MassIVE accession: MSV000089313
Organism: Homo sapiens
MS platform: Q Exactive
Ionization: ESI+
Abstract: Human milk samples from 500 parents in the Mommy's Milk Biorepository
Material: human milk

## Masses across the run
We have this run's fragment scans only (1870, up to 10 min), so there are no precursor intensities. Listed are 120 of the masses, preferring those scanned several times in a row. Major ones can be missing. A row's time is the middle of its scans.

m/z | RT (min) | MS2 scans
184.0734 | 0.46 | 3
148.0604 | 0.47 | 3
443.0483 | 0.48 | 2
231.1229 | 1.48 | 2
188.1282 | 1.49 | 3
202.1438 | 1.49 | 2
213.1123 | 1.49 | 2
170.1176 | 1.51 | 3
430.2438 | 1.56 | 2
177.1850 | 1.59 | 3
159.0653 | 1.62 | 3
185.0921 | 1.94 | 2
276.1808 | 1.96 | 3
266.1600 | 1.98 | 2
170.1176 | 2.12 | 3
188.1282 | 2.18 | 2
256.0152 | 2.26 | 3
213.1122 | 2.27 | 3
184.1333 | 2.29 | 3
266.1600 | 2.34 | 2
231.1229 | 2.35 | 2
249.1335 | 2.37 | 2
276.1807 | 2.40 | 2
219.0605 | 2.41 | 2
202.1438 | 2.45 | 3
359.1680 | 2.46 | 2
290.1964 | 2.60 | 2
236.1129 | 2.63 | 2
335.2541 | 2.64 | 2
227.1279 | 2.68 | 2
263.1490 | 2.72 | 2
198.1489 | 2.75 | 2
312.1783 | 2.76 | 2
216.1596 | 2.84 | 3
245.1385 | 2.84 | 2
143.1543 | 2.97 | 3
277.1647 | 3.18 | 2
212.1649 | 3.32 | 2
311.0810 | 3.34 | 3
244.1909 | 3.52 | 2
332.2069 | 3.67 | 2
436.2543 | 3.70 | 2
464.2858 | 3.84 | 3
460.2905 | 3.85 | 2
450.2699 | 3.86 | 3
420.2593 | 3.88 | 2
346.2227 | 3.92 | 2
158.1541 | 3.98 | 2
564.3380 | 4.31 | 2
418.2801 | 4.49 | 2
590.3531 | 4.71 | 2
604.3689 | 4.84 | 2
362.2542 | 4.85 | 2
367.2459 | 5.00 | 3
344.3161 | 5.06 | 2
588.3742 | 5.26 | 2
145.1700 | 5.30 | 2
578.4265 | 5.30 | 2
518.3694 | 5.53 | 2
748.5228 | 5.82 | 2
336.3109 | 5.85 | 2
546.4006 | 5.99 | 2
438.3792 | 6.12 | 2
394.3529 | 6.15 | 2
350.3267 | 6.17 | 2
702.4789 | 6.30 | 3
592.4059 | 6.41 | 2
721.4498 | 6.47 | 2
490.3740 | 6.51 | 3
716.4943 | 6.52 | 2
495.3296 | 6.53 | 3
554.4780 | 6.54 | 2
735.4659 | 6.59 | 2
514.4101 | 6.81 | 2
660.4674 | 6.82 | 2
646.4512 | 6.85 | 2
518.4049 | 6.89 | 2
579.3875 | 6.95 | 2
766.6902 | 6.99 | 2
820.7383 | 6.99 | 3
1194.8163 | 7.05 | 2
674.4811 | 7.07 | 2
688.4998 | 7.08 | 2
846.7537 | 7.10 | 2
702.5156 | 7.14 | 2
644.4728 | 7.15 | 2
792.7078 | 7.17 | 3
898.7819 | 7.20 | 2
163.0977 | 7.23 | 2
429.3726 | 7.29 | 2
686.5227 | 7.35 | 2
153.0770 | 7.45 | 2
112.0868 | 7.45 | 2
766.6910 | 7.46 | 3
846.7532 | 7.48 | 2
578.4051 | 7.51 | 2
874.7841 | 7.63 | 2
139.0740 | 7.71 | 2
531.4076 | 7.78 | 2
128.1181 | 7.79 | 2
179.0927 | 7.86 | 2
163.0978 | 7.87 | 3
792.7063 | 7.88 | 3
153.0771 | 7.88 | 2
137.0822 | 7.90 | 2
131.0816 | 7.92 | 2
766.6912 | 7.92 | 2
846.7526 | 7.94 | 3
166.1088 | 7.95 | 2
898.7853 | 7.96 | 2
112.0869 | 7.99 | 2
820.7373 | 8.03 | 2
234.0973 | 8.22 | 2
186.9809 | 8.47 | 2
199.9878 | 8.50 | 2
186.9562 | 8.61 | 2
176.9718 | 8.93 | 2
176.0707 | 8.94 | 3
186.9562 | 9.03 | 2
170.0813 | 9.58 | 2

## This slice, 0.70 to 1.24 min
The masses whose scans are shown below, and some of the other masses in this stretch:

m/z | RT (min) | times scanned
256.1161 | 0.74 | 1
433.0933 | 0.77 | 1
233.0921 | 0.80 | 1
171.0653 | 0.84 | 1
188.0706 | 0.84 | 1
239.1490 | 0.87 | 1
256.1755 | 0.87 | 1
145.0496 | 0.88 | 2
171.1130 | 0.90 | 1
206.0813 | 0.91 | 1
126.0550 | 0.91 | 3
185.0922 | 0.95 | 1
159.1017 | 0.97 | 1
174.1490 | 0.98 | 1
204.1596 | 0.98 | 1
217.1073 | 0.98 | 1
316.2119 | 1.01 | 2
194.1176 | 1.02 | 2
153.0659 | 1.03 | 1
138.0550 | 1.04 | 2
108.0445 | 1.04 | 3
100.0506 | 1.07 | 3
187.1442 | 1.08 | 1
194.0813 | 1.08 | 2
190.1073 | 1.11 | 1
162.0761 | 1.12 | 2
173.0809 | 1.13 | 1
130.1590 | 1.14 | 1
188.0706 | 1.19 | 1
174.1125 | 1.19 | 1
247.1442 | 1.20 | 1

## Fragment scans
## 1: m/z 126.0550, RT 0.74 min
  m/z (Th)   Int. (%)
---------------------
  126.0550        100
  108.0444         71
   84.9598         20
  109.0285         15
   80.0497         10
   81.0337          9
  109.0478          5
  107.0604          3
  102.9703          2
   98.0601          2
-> Composition C6H8NO2+; not identified further. Estimated probability 1.00. Likely class: Phenols.
Peak formulas, by exact mass: m/z 80.0497 C5H6N+ (CH2O2 lost); m/z 81.0337 C5H5O+ (CH3NO lost); m/z 108.0444 C6H6NO+ (H2O lost); m/z 109.0285 C6H5O2+ (NH3 lost); m/z 126.0550 C6H8NO2+ precursor

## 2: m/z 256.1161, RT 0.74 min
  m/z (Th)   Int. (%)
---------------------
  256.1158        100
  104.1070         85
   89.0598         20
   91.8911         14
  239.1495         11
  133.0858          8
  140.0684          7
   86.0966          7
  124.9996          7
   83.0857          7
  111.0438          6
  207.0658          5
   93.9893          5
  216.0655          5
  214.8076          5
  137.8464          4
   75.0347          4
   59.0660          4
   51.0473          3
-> Composition C10H19NNaO5+; not identified further. This ion alone may not settle the call. Estimated probability 0.92.
Peak formulas, by exact mass: m/z 83.0857 C6H11+; m/z 86.0966 C5H12N+; m/z 89.0598 C4H9O2+; m/z 93.9893 C2HNNaO2+; m/z 104.1070 C5H14NO+; m/z 111.0438 C6H7O2+; m/z 133.0858 C6H13O3+; m/z 140.0684 C5H11NNaO2+; m/z 256.1158 C10H19NNaO5+ precursor

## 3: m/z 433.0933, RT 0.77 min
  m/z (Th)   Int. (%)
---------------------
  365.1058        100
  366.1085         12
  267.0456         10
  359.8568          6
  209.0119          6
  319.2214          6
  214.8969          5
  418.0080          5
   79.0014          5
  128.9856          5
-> Tentative formulas, best first: C19H22NaO8S+ 0.20. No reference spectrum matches.

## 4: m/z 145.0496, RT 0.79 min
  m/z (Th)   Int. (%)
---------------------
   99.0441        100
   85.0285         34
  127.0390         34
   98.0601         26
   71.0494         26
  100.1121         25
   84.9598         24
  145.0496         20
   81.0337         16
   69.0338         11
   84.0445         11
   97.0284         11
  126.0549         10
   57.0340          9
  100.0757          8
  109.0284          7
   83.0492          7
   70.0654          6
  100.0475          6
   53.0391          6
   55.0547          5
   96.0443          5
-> Composition C6H9O4+; not identified further. Estimated probability 1.00.
Peak formulas, by exact mass: m/z 53.0391 C4H5+ (C2H4O4 lost); m/z 55.0547 C4H7+ (C2H2O4 lost); m/z 57.0340 C3H5O+ (C3H4O3 lost); m/z 69.0338 C4H5O+ (C2H4O3 lost); m/z 71.0494 C4H7O+ (C2H2O3 lost); m/z 81.0337 C5H5O+ (CH2O2 + H2O lost); m/z 83.0492 C5H7O+ (CH2O3 lost); m/z 85.0285 C4H5O2+ (C2H4O2 lost); m/z 97.0284 C5H5O2+ (CH4O2 lost); m/z 99.0441 C5H7O2+ (CH2O2 lost); m/z 109.0284 C6H5O2+ (2 H2O lost); m/z 127.0390 C6H7O3+ (H2O lost); m/z 145.0496 C6H9O4+ precursor

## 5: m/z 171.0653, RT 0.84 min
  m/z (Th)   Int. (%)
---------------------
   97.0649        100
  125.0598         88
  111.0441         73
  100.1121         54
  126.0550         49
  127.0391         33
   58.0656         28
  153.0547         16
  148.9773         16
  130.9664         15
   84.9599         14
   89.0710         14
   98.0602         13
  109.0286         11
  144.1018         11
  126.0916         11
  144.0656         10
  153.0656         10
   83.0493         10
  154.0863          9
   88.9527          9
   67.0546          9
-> C8H11O4+; most likely C8H10O4 as [M+H]+. No structure assigned. Estimated probability 0.88.
Peak formulas, by exact mass: m/z 67.0546 C5H7+; m/z 83.0493 C5H7O+ (C3H4O3 lost); m/z 97.0649 C6H9O+ (C2H2O3 lost); m/z 109.0286 C6H5O2+ (C2H6O2 lost); m/z 111.0441 C6H7O2+ (C2H4O2 lost); m/z 125.0598 C7H9O2+ (CH2O2 lost); m/z 127.0391 C6H7O3+ (C2H4O lost); m/z 153.0547 C8H9O3+ (H2O lost)

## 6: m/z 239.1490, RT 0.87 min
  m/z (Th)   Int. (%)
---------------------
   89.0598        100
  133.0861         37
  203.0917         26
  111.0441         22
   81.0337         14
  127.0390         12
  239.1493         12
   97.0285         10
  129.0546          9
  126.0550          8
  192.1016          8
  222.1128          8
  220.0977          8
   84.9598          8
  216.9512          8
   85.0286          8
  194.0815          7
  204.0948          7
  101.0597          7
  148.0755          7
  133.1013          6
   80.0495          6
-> Tentatively pentaethylene glycol, OCCOCCOCCOCCOCCO or a related isomer (C10H22O6, [M+H]+). Estimated probability 0.58. Likely class: Organooxygen compounds.
Peak formulas, by exact mass: m/z 81.0337 C5H5O+; m/z 85.0286 C4H5O2+; m/z 89.0598 C4H9O2+; m/z 97.0285 C5H5O2+; m/z 101.0597 C5H9O2+; m/z 111.0441 C6H7O2+; m/z 127.0390 C6H7O3+; m/z 129.0546 C6H9O3+; m/z 133.0861 C6H13O3+; m/z 239.1493 C10H23O6+ precursor
Ranked candidates for C10H22O6 [M+H]+: pentaethylene glycol, OCCOCCOCCOCCOCCO, p=0.43; none of these, p=0.57

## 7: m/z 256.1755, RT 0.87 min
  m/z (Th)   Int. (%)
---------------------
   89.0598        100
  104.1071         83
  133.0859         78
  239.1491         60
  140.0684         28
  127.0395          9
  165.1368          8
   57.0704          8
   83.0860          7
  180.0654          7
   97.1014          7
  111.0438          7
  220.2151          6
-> Appears at about the same time as scan 6, and together they fit one molecule, C10H22O6, as [M+H]+ there and [M+NH4]+ here. So this ion is probably C10H26NO6+.
Peak formulas, by exact mass: m/z 57.0704 C4H9+; m/z 83.0860 C6H11+; m/z 89.0598 C4H9O2+; m/z 97.1014 C7H13+; m/z 111.0438 C6H7O2+; m/z 127.0395 C6H7O3+; m/z 133.0859 C6H13O3+; m/z 239.1491 C10H23O6+ (NH3 lost)

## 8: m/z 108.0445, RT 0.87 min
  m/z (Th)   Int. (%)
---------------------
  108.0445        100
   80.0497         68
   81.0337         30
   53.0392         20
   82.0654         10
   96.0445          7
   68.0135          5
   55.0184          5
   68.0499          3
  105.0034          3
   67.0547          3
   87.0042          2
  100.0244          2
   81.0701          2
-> Composition C6H6NO+; not identified further. Estimated probability 0.99.
Peak formulas, by exact mass: m/z 53.0392 C4H5+ (C2HNO lost); m/z 55.0184 C3H3O+ (C3H3N lost); m/z 68.0135 C3H2NO+ (C3H4 lost); m/z 80.0497 C5H6N+ (CO lost); m/z 81.0337 C5H5O+ (HCN lost); m/z 108.0445 C6H6NO+ precursor

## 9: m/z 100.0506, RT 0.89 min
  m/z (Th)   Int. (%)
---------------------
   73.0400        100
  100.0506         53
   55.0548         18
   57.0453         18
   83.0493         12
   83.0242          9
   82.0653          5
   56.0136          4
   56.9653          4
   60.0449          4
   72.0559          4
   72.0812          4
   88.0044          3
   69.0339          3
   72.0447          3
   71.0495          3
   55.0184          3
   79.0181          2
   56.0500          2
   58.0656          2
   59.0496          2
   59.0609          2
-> C3H6N3O+; most likely C3H5N3O as [M+H]+. No structure assigned. Estimated probability 0.98.
Peak formulas, by exact mass: m/z 56.0136 C2H2NO+ (CH4N2 lost); m/z 57.0453 C2H5N2+ (HNCO lost); m/z 60.0449 C2H6NO+ (CN2 lost); m/z 73.0400 C2H5N2O+ (HCN lost); m/z 83.0242 C3H3N2O+ (NH3 lost); m/z 100.0506 C3H6N3O+ precursor
Ranked candidates for C3H5N3O [M+H]+: cyanomethylurea, N#CCNC(N)=O, p=0.13; 5-amino-1H-imidazol-4-ol, Nc1[nH]cnc1O, p=0.07; N=C1OC(=N)C1N (in silico), p=0.06; 4-amino-1,3-dihydroimidazol-2-one, Nc1c[nH]c(=O)[nH]1, p=0.05; 2,5-dihydro-1H-1,3,5-triazin-6-one, O=C1NC=NCN1, p=0.05; none of these, p=0.64

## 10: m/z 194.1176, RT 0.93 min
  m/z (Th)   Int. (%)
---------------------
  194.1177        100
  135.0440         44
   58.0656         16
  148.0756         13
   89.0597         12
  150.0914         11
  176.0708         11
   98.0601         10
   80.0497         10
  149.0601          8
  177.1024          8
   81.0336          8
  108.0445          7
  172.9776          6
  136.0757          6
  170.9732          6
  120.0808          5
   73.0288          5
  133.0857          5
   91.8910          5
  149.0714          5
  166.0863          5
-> Composition C11H16NO2+; not identified further. Estimated probability 0.99.
Peak formulas, by exact mass: m/z 58.0656 C3H8N+; m/z 73.0288 C3H5O2+; m/z 80.0497 C5H6N+; m/z 81.0336 C5H5O+; m/z 98.0601 C5H8NO+ (C6H8O lost); m/z 108.0445 C6H6NO+ (C5H10O lost); m/z 120.0808 C8H10N+ (C3H6O2 lost); m/z 135.0440 C8H7O2+ (C3H9N lost); m/z 136.0757 C8H10NO+ (C3H6O lost); m/z 148.0756 C9H10NO+ (C2H6O lost); m/z 149.0601 C9H9O2+ (C2H7N lost); m/z 150.0914 C9H12NO+ (C2H4O lost); m/z 166.0863 C9H12NO2+ (C2H4 lost); m/z 194.1177 C11H16NO2+ precursor
Ranked candidates: (3-carboxyphenyl)methyl-trimethylazanium, C[N+](C)(C)Cc1cccc(C(=O)O)c1 as [M]+, p=0.21; (4-carboxyphenyl)methyl-trimethylazanium, C[N+](C)(C)Cc1ccc(C(=O)O)cc1 as [M]+, p=0.15; 1,3-Benzodioxolylbutanamine, CCC(N)Cc1ccc2c(c1)OCO2 as [M+H]+, p=0.08; C[N+](C)(C)Cc1ccc2c(c1)OCO2 as [M]+ (in silico), p=0.03; none of these, p=0.53

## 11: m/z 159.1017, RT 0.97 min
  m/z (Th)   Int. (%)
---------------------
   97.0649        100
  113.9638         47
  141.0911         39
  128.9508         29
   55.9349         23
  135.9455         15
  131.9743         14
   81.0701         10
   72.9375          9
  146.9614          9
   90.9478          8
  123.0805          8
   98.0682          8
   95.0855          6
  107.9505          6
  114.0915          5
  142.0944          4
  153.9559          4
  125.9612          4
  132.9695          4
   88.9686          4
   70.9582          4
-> C8H15O3+; most likely C8H14O3 as [M+H]+. No structure assigned. Estimated probability 0.94.
Peak formulas, by exact mass: m/z 81.0701 C6H9+ (C2H6O3 lost); m/z 95.0855 C7H11+ (CH2O2 + H2O lost); m/z 97.0649 C6H9O+ (C2H6O2 lost); m/z 123.0805 C8H11O+ (2 H2O lost); m/z 141.0911 C8H13O2+ (H2O lost)

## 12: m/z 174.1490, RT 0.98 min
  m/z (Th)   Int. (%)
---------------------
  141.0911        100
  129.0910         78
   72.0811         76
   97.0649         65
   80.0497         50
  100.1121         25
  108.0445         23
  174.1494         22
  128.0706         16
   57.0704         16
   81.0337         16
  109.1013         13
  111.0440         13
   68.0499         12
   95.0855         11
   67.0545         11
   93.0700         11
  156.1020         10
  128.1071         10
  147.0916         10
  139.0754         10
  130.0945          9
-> C9H20NO2+; most likely C9H19NO2 as [M+H]+. No structure assigned. Estimated probability 0.92.
Peak formulas, by exact mass: m/z 57.0704 C4H9+; m/z 67.0545 C5H7+; m/z 68.0499 C4H6N+; m/z 72.0811 C4H10N+; m/z 80.0497 C5H6N+; m/z 81.0337 C5H5O+; m/z 93.0700 C7H9+; m/z 95.0855 C7H11+; m/z 97.0649 C6H9O+; m/z 100.1121 C6H14N+ (C3H6O2 lost); m/z 109.1013 C8H13+; m/z 128.1071 C7H14NO+ (C2H6O lost); m/z 129.0910 C7H13O2+ (C2H7N lost); m/z 174.1494 C9H20NO2+ precursor

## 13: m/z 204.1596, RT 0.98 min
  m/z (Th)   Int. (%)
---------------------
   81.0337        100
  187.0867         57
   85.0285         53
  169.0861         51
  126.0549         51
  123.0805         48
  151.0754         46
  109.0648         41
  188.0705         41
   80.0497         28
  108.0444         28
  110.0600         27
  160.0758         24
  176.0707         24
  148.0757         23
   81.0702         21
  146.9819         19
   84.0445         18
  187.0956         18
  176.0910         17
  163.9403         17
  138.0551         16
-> Best ion formula, uncertain: C10H22NO3+.

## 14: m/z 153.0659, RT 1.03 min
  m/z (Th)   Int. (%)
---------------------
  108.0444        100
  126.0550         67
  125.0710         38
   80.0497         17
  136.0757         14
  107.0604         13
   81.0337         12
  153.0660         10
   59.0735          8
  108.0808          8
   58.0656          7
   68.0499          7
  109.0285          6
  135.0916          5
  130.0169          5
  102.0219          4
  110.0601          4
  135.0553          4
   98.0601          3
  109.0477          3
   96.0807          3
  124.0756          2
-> C7H9N2O2+; most likely C7H8N2O2 as [M+H]+. No structure assigned. Estimated probability 0.85.
Peak formulas, by exact mass: m/z 68.0499 C4H6N+ (C3H3NO2 lost); m/z 80.0497 C5H6N+ (C2H3NO2 lost); m/z 81.0337 C5H5O+ (C2H4N2O lost); m/z 107.0604 C6H7N2+ (CH2O2 lost); m/z 108.0444 C6H6NO+ (CH3NO lost); m/z 109.0285 C6H5O2+ (CH4N2 lost); m/z 125.0710 C6H9N2O+ (CO lost); m/z 126.0550 C6H8NO2+ (HCN lost); m/z 153.0660 C7H9N2O2+ precursor

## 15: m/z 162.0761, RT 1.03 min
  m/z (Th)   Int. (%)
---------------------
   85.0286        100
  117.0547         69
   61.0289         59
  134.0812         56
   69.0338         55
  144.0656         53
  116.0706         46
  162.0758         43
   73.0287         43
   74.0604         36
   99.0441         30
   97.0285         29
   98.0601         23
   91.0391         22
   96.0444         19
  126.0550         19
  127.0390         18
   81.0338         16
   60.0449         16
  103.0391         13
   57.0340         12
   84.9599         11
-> Composition C6H12NO4+; not identified further. Estimated probability 1.00.
Peak formulas, by exact mass: m/z 57.0340 C3H5O+; m/z 60.0449 C2H6NO+; m/z 61.0289 C2H5O2+; m/z 69.0338 C4H5O+ (C2H7NO3 lost); m/z 73.0287 C3H5O2+ (C3H7NO2 lost); m/z 74.0604 C3H8NO+ (C3H4O3 lost); m/z 81.0338 C5H5O+; m/z 85.0286 C4H5O2+ (C2H7NO2 lost); m/z 91.0391 C3H7O3+ (C3H5NO lost); m/z 96.0444 C5H6NO+; m/z 97.0285 C5H5O2+; m/z 98.0601 C5H8NO+ (CH2O2 + H2O lost); m/z 99.0441 C5H7O2+ (CH5NO2 lost); m/z 103.0391 C4H7O3+ (C2H5NO lost); m/z 116.0706 C5H10NO2+ (CH2O2 lost); m/z 117.0547 C5H9O3+ (CH3NO lost); m/z 126.0550 C6H8NO2+ (2 H2O lost); m/z 127.0390 C6H7O3+ (H2O + NH3 lost); m/z 134.0812 C5H12NO3+ (CO lost); m/z 144.0656 C6H10NO3+ (H2O lost); m/z 162.0758 C6H12NO4+ precursor

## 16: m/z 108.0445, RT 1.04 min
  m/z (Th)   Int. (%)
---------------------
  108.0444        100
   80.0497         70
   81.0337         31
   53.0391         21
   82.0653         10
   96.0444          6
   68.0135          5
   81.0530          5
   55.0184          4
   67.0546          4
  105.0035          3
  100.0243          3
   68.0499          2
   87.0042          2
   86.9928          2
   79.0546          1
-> Composition C6H6NO+; not identified further. Estimated probability 0.99.
Peak formulas, by exact mass: m/z 53.0391 C4H5+ (C2HNO lost); m/z 55.0184 C3H3O+ (C3H3N lost); m/z 68.0135 C3H2NO+ (C3H4 lost); m/z 80.0497 C5H6N+ (CO lost); m/z 81.0337 C5H5O+ (HCN lost); m/z 108.0444 C6H6NO+ precursor
Ranked candidates: 3-amino-4-hydroxycyclohexa-2,5-dien-1-one, NC1=CC(=O)C=CC1O as [M+H-H2O]+, p=0.09; Pyridine-3-carbaldehyde, O=Cc1cccnc1 as [M+H]+, p=0.05; none of these, p=0.86

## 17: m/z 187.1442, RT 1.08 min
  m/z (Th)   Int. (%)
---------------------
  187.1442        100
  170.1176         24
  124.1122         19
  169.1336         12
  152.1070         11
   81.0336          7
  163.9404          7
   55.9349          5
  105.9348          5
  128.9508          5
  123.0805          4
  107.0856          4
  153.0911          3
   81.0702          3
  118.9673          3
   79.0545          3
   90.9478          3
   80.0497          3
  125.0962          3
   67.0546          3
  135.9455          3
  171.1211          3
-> C9H19N2O2+; most likely C9H18N2O2 as [M+H]+. No structure assigned. Estimated probability 0.76.
Peak formulas, by exact mass: m/z 67.0546 C5H7+; m/z 79.0545 C6H7+; m/z 80.0497 C5H6N+; m/z 81.0336 C5H5O+; m/z 81.0702 C6H9+; m/z 107.0856 C8H11+; m/z 123.0805 C8H11O+; m/z 124.1122 C8H14N+ (CH5NO2 lost); m/z 125.0962 C8H13O+ (CH6N2O lost); m/z 152.1070 C9H14NO+ (H2O + NH3 lost); m/z 169.1336 C9H17N2O+ (H2O lost); m/z 170.1176 C9H16NO2+ (NH3 lost); m/z 187.1442 C9H19N2O2+ precursor

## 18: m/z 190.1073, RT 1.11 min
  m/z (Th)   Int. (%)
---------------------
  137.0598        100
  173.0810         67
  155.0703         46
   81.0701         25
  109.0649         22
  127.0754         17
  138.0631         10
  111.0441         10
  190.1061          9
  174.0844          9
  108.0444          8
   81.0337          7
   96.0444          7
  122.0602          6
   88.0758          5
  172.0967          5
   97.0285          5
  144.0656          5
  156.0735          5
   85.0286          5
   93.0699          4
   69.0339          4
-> Composition C8H16NO4+; not identified further. Estimated probability 1.00.
Peak formulas, by exact mass: m/z 81.0337 C5H5O+; m/z 81.0701 C6H9+; m/z 85.0286 C4H5O2+; m/z 93.0699 C7H9+; m/z 97.0285 C5H5O2+; m/z 109.0649 C7H9O+; m/z 111.0441 C6H7O2+; m/z 127.0754 C7H11O2+ (CH5NO2 lost); m/z 137.0598 C8H9O2+ (2 H2O + NH3 lost); m/z 155.0703 C8H11O3+ (H2O + NH3 lost); m/z 172.0967 C8H14NO3+ (H2O lost); m/z 173.0810 C8H13O4+ (NH3 lost); m/z 190.1061 C8H16NO4+ precursor

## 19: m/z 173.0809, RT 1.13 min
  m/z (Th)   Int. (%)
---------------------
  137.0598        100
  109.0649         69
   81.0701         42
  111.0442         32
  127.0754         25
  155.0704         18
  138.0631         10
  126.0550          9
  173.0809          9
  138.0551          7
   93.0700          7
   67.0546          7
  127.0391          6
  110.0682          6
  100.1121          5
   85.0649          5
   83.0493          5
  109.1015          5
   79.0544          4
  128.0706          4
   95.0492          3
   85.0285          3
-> Composition C8H13O4+; not identified further. Estimated probability 1.00.
Peak formulas, by exact mass: m/z 67.0546 C5H7+; m/z 79.0544 C6H7+ (C2H6O4 lost); m/z 81.0701 C6H9+ (C2H4O4 lost); m/z 83.0493 C5H7O+ (C3H6O3 lost); m/z 85.0649 C5H9O+ (C3H4O3 lost); m/z 93.0700 C7H9+ (CH4O4 lost); m/z 109.0649 C7H9O+ (CH2O2 + H2O lost); m/z 111.0442 C6H7O2+ (C2H6O2 lost); m/z 127.0391 C6H7O3+ (C2H6O lost); m/z 127.0754 C7H11O2+ (CH2O2 lost); m/z 137.0598 C8H9O2+ (2 H2O lost); m/z 155.0704 C8H11O3+ (H2O lost); m/z 173.0809 C8H13O4+ precursor

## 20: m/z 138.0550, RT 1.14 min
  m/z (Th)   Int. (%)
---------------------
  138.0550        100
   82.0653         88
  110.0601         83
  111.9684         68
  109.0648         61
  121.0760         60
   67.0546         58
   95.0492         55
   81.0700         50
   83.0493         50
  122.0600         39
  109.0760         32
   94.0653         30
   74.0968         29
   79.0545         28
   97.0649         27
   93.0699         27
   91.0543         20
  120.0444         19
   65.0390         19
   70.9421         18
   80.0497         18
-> Composition C7H8NO2+; not identified further. Estimated probability 0.99.
Peak formulas, by exact mass: m/z 65.0390 C5H5+ (C2H3NO2 lost); m/z 67.0546 C5H7+ (C2HNO2 lost); m/z 79.0545 C6H7+ (CHNO2 lost); m/z 80.0497 C5H6N+ (C2H2O2 lost); m/z 82.0653 C5H8N+ (C2O2 lost); m/z 83.0493 C5H7O+ (C2HNO lost); m/z 94.0653 C6H8N+ (CO2 lost); m/z 95.0492 C6H7O+ (HNCO lost); m/z 110.0601 C6H8NO+ (CO lost); m/z 120.0444 C7H6NO+ (H2O lost); m/z 138.0550 C7H8NO2+ precursor

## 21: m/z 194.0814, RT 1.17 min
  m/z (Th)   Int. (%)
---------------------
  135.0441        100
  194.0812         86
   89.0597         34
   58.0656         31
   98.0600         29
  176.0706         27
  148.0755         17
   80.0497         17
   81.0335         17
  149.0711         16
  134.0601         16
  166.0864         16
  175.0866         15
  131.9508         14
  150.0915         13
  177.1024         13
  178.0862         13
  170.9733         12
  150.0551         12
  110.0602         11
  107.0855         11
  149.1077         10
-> Composition C10H12NO3+; not identified further. Estimated probability 0.99.
Peak formulas, by exact mass: m/z 58.0656 C3H8N+; m/z 80.0497 C5H6N+; m/z 81.0335 C5H5O+; m/z 89.0597 C4H9O2+; m/z 98.0600 C5H8NO+ (C5H4O2 lost); m/z 107.0855 C8H11+ (C2HNO3 lost); m/z 110.0602 C6H8NO+ (C4H4O2 lost); m/z 134.0601 C8H8NO+ (C2H4O2 lost); m/z 135.0441 C8H7O2+ (C2H5NO lost); m/z 148.0755 C9H10NO+ (CH2O2 lost); m/z 150.0551 C8H8NO2+ (C2H4O lost); m/z 150.0915 C9H12NO+ (CO2 lost); m/z 166.0864 C9H12NO2+ (CO lost); m/z 176.0706 C10H10NO2+ (H2O lost); m/z 194.0812 C10H12NO3+ precursor

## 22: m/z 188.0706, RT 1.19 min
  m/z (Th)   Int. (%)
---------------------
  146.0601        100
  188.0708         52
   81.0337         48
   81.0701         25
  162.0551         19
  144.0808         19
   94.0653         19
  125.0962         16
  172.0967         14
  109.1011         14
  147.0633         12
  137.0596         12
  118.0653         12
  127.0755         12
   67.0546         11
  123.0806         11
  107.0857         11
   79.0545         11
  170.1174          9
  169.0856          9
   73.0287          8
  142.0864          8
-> Composition C11H10NO2+; not identified further. Estimated probability 0.98.
Peak formulas, by exact mass: m/z 67.0546 C5H7+; m/z 73.0287 C3H5O2+; m/z 79.0545 C6H7+; m/z 81.0337 C5H5O+; m/z 118.0653 C8H8N+ (C3H2O2 lost); m/z 144.0808 C10H10N+ (CO2 lost); m/z 146.0601 C9H8NO+ (C2H2O lost); m/z 162.0551 C9H8NO2+ (C2H2 lost); m/z 188.0708 C11H10NO2+ precursor

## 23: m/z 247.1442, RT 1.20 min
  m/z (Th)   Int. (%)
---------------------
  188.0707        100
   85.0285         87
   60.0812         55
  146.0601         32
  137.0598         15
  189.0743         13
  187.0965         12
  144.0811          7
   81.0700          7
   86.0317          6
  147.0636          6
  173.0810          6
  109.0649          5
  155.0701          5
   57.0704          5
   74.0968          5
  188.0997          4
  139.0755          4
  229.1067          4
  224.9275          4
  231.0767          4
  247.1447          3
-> Tentative: Hypaphorine (C14H18N2O2, [M+H]+), C[N+](C)(C)C(Cc1c[nH]c2ccccc12)C(=O)[O-], or a close isomer. Compound class: Organic acids and derivatives / Carboxylic acids and derivatives.
Peak formulas, by exact mass: m/z 60.0812 C3H10N+; m/z 144.0811 C10H10N+; m/z 146.0601 C9H8NO+; m/z 188.0707 C11H10NO2+ (C3H9N lost); m/z 247.1447 C14H19N2O2+ precursor

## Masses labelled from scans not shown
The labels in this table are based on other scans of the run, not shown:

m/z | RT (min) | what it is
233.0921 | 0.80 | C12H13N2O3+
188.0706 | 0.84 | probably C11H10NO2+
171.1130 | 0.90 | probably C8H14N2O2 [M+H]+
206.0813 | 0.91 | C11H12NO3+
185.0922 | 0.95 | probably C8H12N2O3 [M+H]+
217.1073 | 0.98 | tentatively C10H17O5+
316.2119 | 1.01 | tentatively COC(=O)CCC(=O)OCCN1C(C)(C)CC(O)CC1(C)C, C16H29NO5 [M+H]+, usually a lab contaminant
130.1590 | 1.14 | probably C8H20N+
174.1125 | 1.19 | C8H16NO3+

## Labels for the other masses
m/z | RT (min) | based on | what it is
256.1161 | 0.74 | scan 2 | probably C10H19NNaO5+
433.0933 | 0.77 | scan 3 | no label
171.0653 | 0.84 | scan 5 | probably C8H10O4 [M+H]+
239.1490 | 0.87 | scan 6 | tentatively pentaethylene glycol or an isomer, C10H22O6 [M+H]+, usually a lab contaminant
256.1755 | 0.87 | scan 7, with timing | probably [M+NH4]+ of the molecule that gives 239.1490 (tentatively pentaethylene glycol or an isomer), usually a lab contaminant
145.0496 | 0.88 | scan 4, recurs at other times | C6H9O4+ (perhaps background, or a peak's tail)
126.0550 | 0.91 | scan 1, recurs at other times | C6H8NO2+ (perhaps background, or a peak's tail)
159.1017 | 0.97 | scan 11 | probably C8H14O3 [M+H]+
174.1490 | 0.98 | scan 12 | probably C9H19NO2 [M+H]+
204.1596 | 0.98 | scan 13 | tentatively C10H22NO3+
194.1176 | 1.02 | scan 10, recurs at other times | C11H16NO2+ (perhaps background, or a peak's tail)
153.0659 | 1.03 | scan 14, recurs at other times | probably C7H8N2O2 [M+H]+ (perhaps background, or a peak's tail)
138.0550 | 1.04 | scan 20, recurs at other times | C7H8NO2+ (perhaps background, or a peak's tail)
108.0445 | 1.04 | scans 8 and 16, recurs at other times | C6H6NO+ (perhaps background, or a peak's tail)
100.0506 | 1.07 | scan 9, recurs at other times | probably C3H5N3O [M+H]+ (perhaps background, or a peak's tail)
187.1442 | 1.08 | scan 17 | probably C9H18N2O2 [M+H]+
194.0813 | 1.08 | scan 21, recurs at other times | C10H12NO3+ (perhaps background, or a peak's tail)
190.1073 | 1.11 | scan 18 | C8H16NO4+
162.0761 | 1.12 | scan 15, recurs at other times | C6H12NO4+ (perhaps background, or a peak's tail)
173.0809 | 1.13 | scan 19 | C8H13O4+
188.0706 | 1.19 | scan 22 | C11H10NO2+
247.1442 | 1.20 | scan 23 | tentatively Hypaphorine or an isomer, C14H18N2O2 [M+H]+

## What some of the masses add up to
- At 0.87 min, 2 masses probably come from one molecule, tentatively pentaethylene glycol or an isomer (C10H22O6), usually a lab contaminant: 239.1490 [M+H]+ and 256.1755 [M+NH4]+.